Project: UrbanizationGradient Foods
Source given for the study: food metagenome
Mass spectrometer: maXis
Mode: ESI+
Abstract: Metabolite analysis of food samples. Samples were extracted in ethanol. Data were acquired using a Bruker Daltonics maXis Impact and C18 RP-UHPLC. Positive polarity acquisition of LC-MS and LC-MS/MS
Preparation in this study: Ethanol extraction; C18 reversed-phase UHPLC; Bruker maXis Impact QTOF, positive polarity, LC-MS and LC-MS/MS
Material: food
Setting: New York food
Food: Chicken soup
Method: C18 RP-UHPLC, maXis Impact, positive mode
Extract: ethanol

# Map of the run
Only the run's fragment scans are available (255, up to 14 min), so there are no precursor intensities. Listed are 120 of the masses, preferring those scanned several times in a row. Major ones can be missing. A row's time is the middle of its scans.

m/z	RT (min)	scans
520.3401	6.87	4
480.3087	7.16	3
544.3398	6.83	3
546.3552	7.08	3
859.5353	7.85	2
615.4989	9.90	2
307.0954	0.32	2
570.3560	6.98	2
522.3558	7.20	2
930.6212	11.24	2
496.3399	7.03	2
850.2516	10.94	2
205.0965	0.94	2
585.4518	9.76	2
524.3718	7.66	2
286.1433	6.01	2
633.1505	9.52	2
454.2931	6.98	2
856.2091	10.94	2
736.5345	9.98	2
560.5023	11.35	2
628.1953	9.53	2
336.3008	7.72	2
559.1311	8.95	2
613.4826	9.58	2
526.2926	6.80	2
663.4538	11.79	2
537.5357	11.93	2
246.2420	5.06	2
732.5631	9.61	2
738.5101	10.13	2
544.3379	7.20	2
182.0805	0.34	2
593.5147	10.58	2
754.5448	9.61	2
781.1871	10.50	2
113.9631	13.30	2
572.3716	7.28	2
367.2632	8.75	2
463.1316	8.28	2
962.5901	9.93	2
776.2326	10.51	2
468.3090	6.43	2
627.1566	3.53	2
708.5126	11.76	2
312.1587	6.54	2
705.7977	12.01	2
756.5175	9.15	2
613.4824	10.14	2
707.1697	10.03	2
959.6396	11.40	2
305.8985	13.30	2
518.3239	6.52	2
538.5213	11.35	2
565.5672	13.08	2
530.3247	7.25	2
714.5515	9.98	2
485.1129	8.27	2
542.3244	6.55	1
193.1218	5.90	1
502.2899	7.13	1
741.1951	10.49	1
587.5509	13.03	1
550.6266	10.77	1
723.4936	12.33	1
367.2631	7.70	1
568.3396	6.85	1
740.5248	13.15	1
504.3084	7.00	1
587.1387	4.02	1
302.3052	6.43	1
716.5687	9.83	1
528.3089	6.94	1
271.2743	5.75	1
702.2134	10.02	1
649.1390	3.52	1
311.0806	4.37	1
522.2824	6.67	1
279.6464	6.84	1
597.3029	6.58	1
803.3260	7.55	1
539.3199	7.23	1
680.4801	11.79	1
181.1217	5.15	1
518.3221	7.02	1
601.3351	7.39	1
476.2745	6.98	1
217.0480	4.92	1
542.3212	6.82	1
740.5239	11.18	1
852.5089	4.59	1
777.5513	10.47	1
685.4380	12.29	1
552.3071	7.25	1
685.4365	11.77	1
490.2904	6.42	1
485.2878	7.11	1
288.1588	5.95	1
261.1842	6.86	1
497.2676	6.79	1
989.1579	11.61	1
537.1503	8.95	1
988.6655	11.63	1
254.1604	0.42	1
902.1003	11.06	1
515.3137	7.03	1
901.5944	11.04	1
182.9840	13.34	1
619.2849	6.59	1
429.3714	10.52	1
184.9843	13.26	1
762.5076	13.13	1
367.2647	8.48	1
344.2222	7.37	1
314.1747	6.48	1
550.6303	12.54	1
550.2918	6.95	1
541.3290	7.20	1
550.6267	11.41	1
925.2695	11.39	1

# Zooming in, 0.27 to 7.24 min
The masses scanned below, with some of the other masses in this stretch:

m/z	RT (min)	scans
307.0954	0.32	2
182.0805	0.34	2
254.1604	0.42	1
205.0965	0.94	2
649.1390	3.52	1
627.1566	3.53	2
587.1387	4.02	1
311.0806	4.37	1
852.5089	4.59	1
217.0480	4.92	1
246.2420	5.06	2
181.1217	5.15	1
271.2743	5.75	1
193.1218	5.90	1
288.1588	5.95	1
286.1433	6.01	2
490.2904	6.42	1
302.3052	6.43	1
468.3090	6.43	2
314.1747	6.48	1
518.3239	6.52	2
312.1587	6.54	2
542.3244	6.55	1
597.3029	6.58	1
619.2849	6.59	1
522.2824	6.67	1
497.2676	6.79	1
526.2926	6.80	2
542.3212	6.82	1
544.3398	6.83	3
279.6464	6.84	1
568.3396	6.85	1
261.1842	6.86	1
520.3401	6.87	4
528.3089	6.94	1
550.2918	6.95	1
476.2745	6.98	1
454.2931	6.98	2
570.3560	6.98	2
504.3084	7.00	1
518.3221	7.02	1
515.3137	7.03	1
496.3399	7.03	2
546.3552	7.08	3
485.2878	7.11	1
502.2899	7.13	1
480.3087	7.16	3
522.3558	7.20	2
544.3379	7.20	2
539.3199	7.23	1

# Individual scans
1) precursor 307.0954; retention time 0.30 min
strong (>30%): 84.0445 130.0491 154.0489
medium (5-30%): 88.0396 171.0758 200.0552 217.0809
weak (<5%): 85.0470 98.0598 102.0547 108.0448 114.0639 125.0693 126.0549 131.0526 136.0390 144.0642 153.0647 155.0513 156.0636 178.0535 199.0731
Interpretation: The ion is C11H19N2O6S+. (p = 0.99).
Possible structures for C11H18N2O6S [M+H]+ (probability): Glutamyl-S-(C3H5)-Cysteine sulfoxide, CC=C[S+]([O-])CC(NC(=O)CCC(N)C(=O)O)C(=O)O 0.26; not listed 0.74
Assigned peaks: 84.0445 C4H6NO+; 88.0396 C3H6NO2+; 130.0491 C5H8NO3+; 153.0647 C7H9N2O2+; 154.0489 C7H8NO3+; 171.0758 C7H11N2O3+; 200.0552 C8H10NO5+; 217.0809 C8H13N2O5+ loss of C3H6OS

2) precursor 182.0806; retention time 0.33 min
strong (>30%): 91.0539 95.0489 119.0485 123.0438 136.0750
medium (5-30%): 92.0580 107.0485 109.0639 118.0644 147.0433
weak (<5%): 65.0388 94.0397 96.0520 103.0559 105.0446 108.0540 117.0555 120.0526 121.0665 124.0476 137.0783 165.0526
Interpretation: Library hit: Tyrosine; C9H11NO3; [M+H]+; Oc1ccc(CC(N)C(=O)O)cc1.
Assigned peaks: 65.0388 C5H5+; 91.0539 C7H7+ benzyl/tropylium; 95.0489 C6H7O+ from *c1ccc(O)cc1; 107.0485 C7H7O+ hydroxybenzyl; 109.0639 C7H9O+ from *Cc1ccc(O)cc1; 118.0644 C8H8N+ loss of CH2O2 + H2O; 119.0485 C8H7O+ loss of CH5NO2; 123.0438 C7H7O2+ loss of C2H5NO; 136.0750 C8H10NO+ tyrosine immonium; 147.0433 C9H7O2+ loss of H2O + NH3

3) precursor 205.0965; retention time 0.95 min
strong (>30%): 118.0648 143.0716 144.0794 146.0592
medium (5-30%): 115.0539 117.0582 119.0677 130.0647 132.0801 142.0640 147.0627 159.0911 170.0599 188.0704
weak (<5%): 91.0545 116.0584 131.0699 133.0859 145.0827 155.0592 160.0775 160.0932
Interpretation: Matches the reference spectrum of Tryptophan. Formula C11H12N2O2, ion [M+H]+, structure NC(Cc1c[nH]c2ccccc12)C(=O)O. (Indoles and derivatives).
Assigned peaks: 91.0545 C7H7+; 115.0539 C9H7+ loss of C2H6N2O2; 118.0648 C8H8N+ from *c1c[nH]c2ccccc12; 130.0647 C9H8N+ indolylmethyl (quinolinium); 132.0801 C9H10N+ from *Cc1c[nH]c2ccccc12; 142.0640 C10H8N+ loss of CH5NO2; 143.0716 C10H9N+•; 144.0794 C10H10N+ loss of CH3NO2; 146.0592 C9H8NO+ loss of C2H5NO; 159.0911 C10H11N2+ tryptophan immonium; 170.0599 C11H8NO+ loss of H2O + NH3; 188.0704 C11H10NO2+ loss of NH3

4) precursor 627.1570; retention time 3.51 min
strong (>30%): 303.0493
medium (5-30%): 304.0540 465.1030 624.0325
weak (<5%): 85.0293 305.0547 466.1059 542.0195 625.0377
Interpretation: The ion is C27H31O17+. (p = 0.99).
Possible structures (probability): Delphinidin 3,5-diglucoside, OCC1OC(Oc2cc3c(OC4OC(CO)C(O)C(O)C4O)cc(O)cc3[o+]c2-c2cc(O)c(O)c(O)c2)C(O)C(O)C1O as [M]+ 0.18; q-Gal-glu, O=c1c(OC2OC(CO)C(O)C(O)C2O)c(-c2ccc(O)c(O)c2)oc2cc(OC3OC(CO)C(O)C(O)C3O)cc(O)c12 as [M+H]+ 0.08; not listed 0.74
Assigned peaks: 303.0493 C15H11O7+; 465.1030 C21H21O12+

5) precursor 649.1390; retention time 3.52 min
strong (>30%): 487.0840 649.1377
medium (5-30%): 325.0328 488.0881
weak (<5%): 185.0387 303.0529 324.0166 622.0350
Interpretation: [M+Na]+ of C27H30O17; a weak lead is q-Gal-glu, O=c1c(OC2OC(CO)C(O)C(O)C2O)c(-c2ccc(O)c(O)c2)oc2cc(OC3OC(CO)C(O)C(O)C3O)cc(O)c12 or something close to it. (p = 0.52). Likely class: Flavonoids.
Assigned peaks: 303.0529 C8H15O12+; 487.0840 C21H20NaO12+; 649.1377 precursor

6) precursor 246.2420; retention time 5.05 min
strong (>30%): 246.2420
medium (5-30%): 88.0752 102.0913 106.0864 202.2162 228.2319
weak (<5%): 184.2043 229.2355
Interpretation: The ion is C14H32NO2+. (p = 1.00). Likely class: Fatty Acyls.
Assigned peaks: 184.2043 C12H26N+ loss of C2H6O2; 202.2162 C12H28NO+ loss of C2H4O; 228.2319 C14H30NO+ loss of H2O; 246.2420 precursor

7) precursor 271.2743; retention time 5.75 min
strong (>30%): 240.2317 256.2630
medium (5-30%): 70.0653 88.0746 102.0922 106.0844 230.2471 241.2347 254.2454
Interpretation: Best formula C16H34N2O as [M+H]+; not identified further.
Assigned peaks: 70.0653 C4H8N+; 88.0746 C4H10NO+; 230.2471 C14H32NO+ loss of C2H3N; 240.2317 C15H30NO+ loss of CH5N; 254.2454 C16H32NO+ loss of NH3

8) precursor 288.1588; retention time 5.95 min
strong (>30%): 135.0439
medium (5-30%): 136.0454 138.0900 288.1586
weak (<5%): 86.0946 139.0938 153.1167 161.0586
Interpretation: Neutral formula C17H21NO3 ([M+H]+); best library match Piperanine, SMILES O=C(C=CCCc1ccc2c(c1)OCO2)N1CCCCC1.
Assigned peaks: 135.0439 C8H7O2+ methylenedioxybenzyl or methoxybenzoyl; 138.0900 C8H12NO+ from *C=CC(=O)N1CCCCC1; 161.0586 C10H9O2+; 288.1586 precursor

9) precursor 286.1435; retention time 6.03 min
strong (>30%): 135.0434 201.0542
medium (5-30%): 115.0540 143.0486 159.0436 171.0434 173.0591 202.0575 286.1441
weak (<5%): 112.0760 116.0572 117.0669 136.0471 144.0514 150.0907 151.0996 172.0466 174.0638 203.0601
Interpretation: [M+H]+ of Piperine (C17H19NO3); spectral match. O=C(C=CC=Cc1ccc2c(c1)OCO2)N1CCCCC1. Class: Alkaloids and derivatives.
Assigned peaks: 112.0760 C6H10NO+ from *C(=O)N1CCCCC1; 115.0540 C9H7+; 135.0434 C8H7O2+; 143.0486 C10H7O+; 150.0907 C9H12NO+; 159.0436 C10H7O2+; 171.0434 C11H7O2+; 173.0591 C11H9O2+ from *C=CC=Cc1ccc2c(c1)OCO2; 201.0542 C12H9O3+ from *C(=O)C=CC=Cc1ccc2c(c1)OCO2; 286.1441 precursor

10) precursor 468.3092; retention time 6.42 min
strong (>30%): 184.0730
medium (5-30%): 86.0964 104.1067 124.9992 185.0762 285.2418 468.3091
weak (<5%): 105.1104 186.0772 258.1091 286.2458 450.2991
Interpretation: LPC 14:0, C22H46NO7P, [M+H]+; lysophosphatidylcholine by its class-specific fragments. Branching and the place of the chain on the backbone are not determined.
Assigned peaks: 86.0964 C5H12N+; 104.1067 C5H14NO+; 124.9992 C2H6O4P+; 184.0730 C5H15NO4P+; 285.2418 C17H33O3+; 468.3091 precursor

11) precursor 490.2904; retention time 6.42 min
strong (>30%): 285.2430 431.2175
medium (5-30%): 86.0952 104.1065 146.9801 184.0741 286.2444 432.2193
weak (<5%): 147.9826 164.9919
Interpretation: Comes out with scan 10, and the two masses fit one molecule, C22H46NO7P, as [M+H]+ there and [M+Na]+ here. Tentative: LPC 14:0 (C22H46NO7P, [M+Na]+).
Assigned peaks: 86.0952 C5H12N+; 104.1065 C5H14NO+; 285.2430 C17H33O3+; 431.2175 C19H37NaO7P+ loss of C3H9N

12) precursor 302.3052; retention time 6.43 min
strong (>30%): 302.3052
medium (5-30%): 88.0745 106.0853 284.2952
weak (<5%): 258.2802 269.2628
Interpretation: Likely formula C18H39NO2 ([M+H]+, ion C18H40NO2+). (p = 0.95).
Possible structures for C18H39NO2 [M+H]+ (probability): 2,2'-(Tetradecylimino)diethanol, CCCCCCCCCCCCCCN(CCO)CCO 0.35; not listed 0.65
Assigned peaks: 88.0745 C4H10NO+; 106.0853 C4H12NO2+; 284.2952 C18H38NO+ loss of H2O; 302.3052 precursor

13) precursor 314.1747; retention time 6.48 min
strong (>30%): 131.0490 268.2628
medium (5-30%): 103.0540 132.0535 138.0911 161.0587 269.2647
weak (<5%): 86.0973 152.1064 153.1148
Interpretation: The ion is C19H24NO3+. (p = 1.00).
Assigned peaks: 103.0540 C8H7+; 131.0490 C9H7O+; 138.0911 C8H12NO+; 152.1064 C9H14NO+; 161.0587 C10H9O2+

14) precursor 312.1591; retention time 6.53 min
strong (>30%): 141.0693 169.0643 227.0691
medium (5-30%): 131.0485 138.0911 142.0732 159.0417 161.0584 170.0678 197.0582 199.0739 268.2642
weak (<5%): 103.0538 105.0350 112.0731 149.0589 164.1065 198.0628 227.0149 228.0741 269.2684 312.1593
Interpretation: The ion is C19H22NO3+. (p = 1.00). Likely class: Benzodioxoles.
Assigned peaks: 103.0538 C8H7+; 131.0485 C9H7O+; 138.0911 C8H12NO+; 141.0693 C11H9+; 149.0589 C9H9O2+; 161.0584 C10H9O2+; 169.0643 C12H9O+; 197.0582 C13H9O2+; 199.0739 C13H11O2+; 227.0691 C14H11O3+ loss of C5H11N; 312.1593 precursor

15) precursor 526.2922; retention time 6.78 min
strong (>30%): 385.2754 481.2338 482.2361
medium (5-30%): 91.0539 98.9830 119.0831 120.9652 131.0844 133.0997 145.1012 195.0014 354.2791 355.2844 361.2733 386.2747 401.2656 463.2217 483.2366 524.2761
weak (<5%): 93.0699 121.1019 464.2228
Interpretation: Level 3: LPE 22:6 | C27H44NO7P | [M+H]+. Double-bond position and branching are not determined.
Assigned peaks: 91.0539 C7H7+; 93.0699 C7H9+; 98.9830 H4O4P+; 131.0844 C10H11+; 133.0997 C10H13+; 145.1012 C11H13+; 354.2791 C24H36NO+; 361.2733 C23H37O3+; 463.2217 C25H36O6P+; 481.2338 C25H38O7P+ loss of C2H7N

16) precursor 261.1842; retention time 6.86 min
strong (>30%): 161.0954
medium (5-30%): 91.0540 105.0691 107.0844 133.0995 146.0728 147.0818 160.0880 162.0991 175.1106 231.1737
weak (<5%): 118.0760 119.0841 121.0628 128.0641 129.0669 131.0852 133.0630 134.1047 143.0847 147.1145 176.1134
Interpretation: The ion is C17H25O2+. (p = 0.98).
Assigned peaks: 91.0540 C7H7+; 105.0691 C8H9+; 107.0844 C8H11+; 119.0841 C9H11+; 161.0954 C11H13O+; 175.1106 C12H15O+ loss of C5H10O; 231.1737 C16H23O+ loss of CH2O

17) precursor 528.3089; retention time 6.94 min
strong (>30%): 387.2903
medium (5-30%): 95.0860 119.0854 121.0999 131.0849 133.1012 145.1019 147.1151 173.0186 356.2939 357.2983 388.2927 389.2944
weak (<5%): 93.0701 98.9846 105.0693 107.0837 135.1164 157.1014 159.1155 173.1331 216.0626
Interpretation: LPE 22:5, C27H46NO7P, [M+H]+; lysophosphatidylethanolamine by its class-specific fragments.
Assigned peaks: 93.0701 C7H9+; 95.0860 C7H11+; 98.9846 H4O4P+; 105.0693 C8H9+; 119.0854 C9H11+; 121.0999 C9H13+; 131.0849 C10H11+; 133.1012 C10H13+; 135.1164 C10H15+; 159.1155 C12H15+; 216.0626 C5H15NO6P+; 356.2939 C24H38NO+; 387.2903 C25H39O3+

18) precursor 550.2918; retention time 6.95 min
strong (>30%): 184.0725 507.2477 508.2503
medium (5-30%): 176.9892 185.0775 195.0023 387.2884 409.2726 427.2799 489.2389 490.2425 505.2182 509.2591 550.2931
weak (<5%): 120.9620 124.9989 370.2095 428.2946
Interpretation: Appears at about the same time as scan 17, and the two masses fit one molecule, C27H46NO7P, as [M+H]+ there and [M+Na]+ here. The ion is then C27H46NNaO7P+.
Assigned peaks: 195.0023 C3H9NaO6P+; 387.2884 C25H39O3+; 489.2389 C25H39NaO6P+ loss of C2H7NO; 507.2477 C25H41NaO7P+ loss of C2H5N; 509.2591 C25H43NaO7P+ loss of C2H3N; 550.2931 precursor

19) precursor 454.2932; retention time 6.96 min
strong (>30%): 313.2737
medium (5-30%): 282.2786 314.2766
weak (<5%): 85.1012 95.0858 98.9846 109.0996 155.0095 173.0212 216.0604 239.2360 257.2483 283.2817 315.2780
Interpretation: [M+H]+ of LPE 16:0, C21H44NO7P (rule-based lipid annotation).
Assigned peaks: 155.0095 C3H8O5P+; 282.2786 C18H36NO+; 313.2737 C19H37O3+

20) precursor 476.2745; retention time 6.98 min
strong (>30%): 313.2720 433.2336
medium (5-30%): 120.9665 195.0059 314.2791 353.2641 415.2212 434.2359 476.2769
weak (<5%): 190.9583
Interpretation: Appears at about the same time as scan 19, and the two masses fit one molecule, C21H44NO7P, as [M+H]+ there and [M+Na]+ here. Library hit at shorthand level: LPE 16:0 | C21H44NO7P | [M+Na]+. The spectrum gives chain length, not branching or attachment site.
Assigned peaks: 313.2720 C19H37O3+; 353.2641 C19H38NaO4+; 415.2212 C19H37NaO6P+ loss of C2H7NO; 433.2336 C19H39NaO7P+ loss of C2H5N; 476.2769 precursor

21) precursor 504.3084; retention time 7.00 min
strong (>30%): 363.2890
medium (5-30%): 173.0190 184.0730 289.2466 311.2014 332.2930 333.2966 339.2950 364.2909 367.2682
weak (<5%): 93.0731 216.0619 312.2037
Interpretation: The ion is C25H47NO7P+. (p = 1.00). Likely class: Glycerophospholipids.
Assigned peaks: 184.0730 C5H15NO4P+; 216.0619 C5H15NO6P+; 332.2930 C22H38NO+; 363.2890 C23H39O3+

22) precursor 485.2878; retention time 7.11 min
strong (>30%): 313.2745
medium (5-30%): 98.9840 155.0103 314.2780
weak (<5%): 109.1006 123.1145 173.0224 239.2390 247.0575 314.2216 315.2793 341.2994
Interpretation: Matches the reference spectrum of LPG 16:0: C22H45O9P, ion [M+H]+.
Assigned peaks: 109.1006 C8H13+; 155.0103 C3H8O5P+; 247.0575 C6H16O8P+; 313.2745 C19H37O3+

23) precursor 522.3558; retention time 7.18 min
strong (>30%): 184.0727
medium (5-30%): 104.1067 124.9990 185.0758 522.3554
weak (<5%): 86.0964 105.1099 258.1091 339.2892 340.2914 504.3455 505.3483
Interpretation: LPC 18:1, C26H52NO7P, [M+H]+; lysophosphatidylcholine by its class-specific fragments.
Assigned peaks: 104.1067 C5H14NO+; 124.9990 C2H6O4P+; 184.0727 C5H15NO4P+; 339.2892 C21H39O3+; 504.3455 C26H51NO6P+ loss of H2O; 522.3554 precursor

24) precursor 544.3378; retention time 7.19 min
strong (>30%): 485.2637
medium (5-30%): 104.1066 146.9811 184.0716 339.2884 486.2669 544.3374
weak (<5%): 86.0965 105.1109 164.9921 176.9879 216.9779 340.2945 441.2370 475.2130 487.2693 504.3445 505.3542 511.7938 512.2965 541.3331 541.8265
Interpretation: Comes out with scan 23, and the two masses fit one molecule, C26H52NO7P, as [M+H]+ there and [M+Na]+ here. That would make the ion C26H52NNaO7P+.
Assigned peaks: 104.1066 C5H14NO+; 146.9811 C2H5NaO4P+; 339.2884 C21H39O3+; 485.2637 C23H43NaO7P+ loss of C3H9N; 504.3445 C26H51NO6P+ loss of HNaO

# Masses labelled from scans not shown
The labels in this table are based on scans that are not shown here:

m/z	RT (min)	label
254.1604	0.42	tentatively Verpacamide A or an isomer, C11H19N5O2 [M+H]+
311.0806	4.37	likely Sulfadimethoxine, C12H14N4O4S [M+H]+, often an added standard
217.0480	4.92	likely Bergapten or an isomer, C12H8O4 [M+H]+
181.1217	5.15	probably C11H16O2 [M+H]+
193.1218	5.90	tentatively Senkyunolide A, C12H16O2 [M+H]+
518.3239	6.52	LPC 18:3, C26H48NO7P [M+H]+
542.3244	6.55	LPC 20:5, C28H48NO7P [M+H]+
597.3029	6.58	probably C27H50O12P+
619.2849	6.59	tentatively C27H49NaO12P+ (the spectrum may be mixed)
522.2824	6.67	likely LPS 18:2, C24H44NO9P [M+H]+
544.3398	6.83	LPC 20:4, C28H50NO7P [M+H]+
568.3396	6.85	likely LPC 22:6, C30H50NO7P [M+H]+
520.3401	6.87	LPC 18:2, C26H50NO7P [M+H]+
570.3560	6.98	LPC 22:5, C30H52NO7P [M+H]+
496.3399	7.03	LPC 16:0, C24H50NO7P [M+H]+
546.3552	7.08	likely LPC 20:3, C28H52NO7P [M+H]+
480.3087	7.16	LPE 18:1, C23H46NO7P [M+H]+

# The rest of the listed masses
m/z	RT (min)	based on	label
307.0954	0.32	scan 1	C11H19N2O6S+
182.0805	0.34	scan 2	putatively Tyrosine, C9H11NO3 [M+H]+
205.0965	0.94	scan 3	putatively Tryptophan, C11H12N2O2 [M+H]+
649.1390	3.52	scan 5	tentatively q-Gal-glu or an isomer, C27H30O17 [M+Na]+
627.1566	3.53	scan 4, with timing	probably [M+H]+ of the molecule that gives 649.1390 (tentatively q-Gal-glu or an isomer)
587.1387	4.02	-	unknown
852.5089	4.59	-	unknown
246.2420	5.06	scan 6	C14H32NO2+
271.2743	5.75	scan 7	probably C16H34N2O [M+H]+
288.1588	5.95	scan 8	putatively Piperanine, C17H21NO3 [M+H]+
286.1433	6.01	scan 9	putatively Piperine, C17H19NO3 [M+H]+
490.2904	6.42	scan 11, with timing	probably [M+Na]+ of the molecule that gives 468.3090 (LPC 14:0)
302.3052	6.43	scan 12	probably C18H39NO2 [M+H]+
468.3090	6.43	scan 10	LPC 14:0, C22H46NO7P [M+H]+
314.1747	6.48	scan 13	C19H24NO3+
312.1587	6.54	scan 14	C19H22NO3+
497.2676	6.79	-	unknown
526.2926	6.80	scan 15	LPE 22:6, C27H44NO7P [M+H]+
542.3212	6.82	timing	probably [M+Na]+ of the molecule that gives 520.3401 (LPC 18:2)
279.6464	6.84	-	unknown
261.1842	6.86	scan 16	C17H25O2+
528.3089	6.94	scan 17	LPE 22:5, C27H46NO7P [M+H]+
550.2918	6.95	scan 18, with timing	probably [M+Na]+ of the molecule that gives 528.3089 (LPE 22:5)
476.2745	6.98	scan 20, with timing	probably [M+Na]+ of the molecule that gives 454.2931 (LPE 16:0)
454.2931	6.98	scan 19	LPE 16:0, C21H44NO7P [M+H]+
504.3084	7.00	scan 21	C25H47NO7P+
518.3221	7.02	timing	probably [M+Na]+ of the molecule that gives 496.3399 (LPC 16:0)
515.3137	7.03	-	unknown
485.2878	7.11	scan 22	putatively LPG 16:0, C22H45O9P [M+H]+
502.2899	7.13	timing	probably [M+Na]+ of the molecule that gives 480.3087 (LPE 18:1)
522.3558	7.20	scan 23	LPC 18:1, C26H52NO7P [M+H]+
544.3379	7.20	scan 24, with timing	probably [M+Na]+ of the molecule that gives 522.3558 (LPC 18:1)
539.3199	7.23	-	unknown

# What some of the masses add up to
- At 3.52 min, 2 masses probably come from one molecule, tentatively q-Gal-glu or an isomer (C27H30O17): 649.1390 [M+Na]+ and 627.1566 [M+H]+.
- At 6.43 min, 2 masses probably come from one molecule, LPC 14:0 (C22H46NO7P): 468.3090 [M+H]+ and 490.2904 [M+Na]+.
- At 6.87 min, 2 masses probably come from one molecule, LPC 18:2 (C26H50NO7P): 520.3401 [M+H]+ and 542.3212 [M+Na]+.
- At 6.94 min, 2 masses probably come from one molecule, LPE 22:5 (C27H46NO7P): 528.3089 [M+H]+ and 550.2918 [M+Na]+.
- At 6.98 min, 2 masses probably come from one molecule, LPE 16:0 (C21H44NO7P): 454.2931 [M+H]+ and 476.2745 [M+Na]+.
- At 7.03 min, 2 masses probably come from one molecule, LPC 16:0 (C24H50NO7P): 496.3399 [M+H]+ and 518.3221 [M+Na]+.
- At 7.16 min, 2 masses probably come from one molecule, LPE 18:1 (C23H46NO7P): 480.3087 [M+H]+ and 502.2899 [M+Na]+.
- At 7.20 min, 2 masses probably come from one molecule, LPC 18:1 (C26H52NO7P): 522.3558 [M+H]+ and 544.3379 [M+Na]+.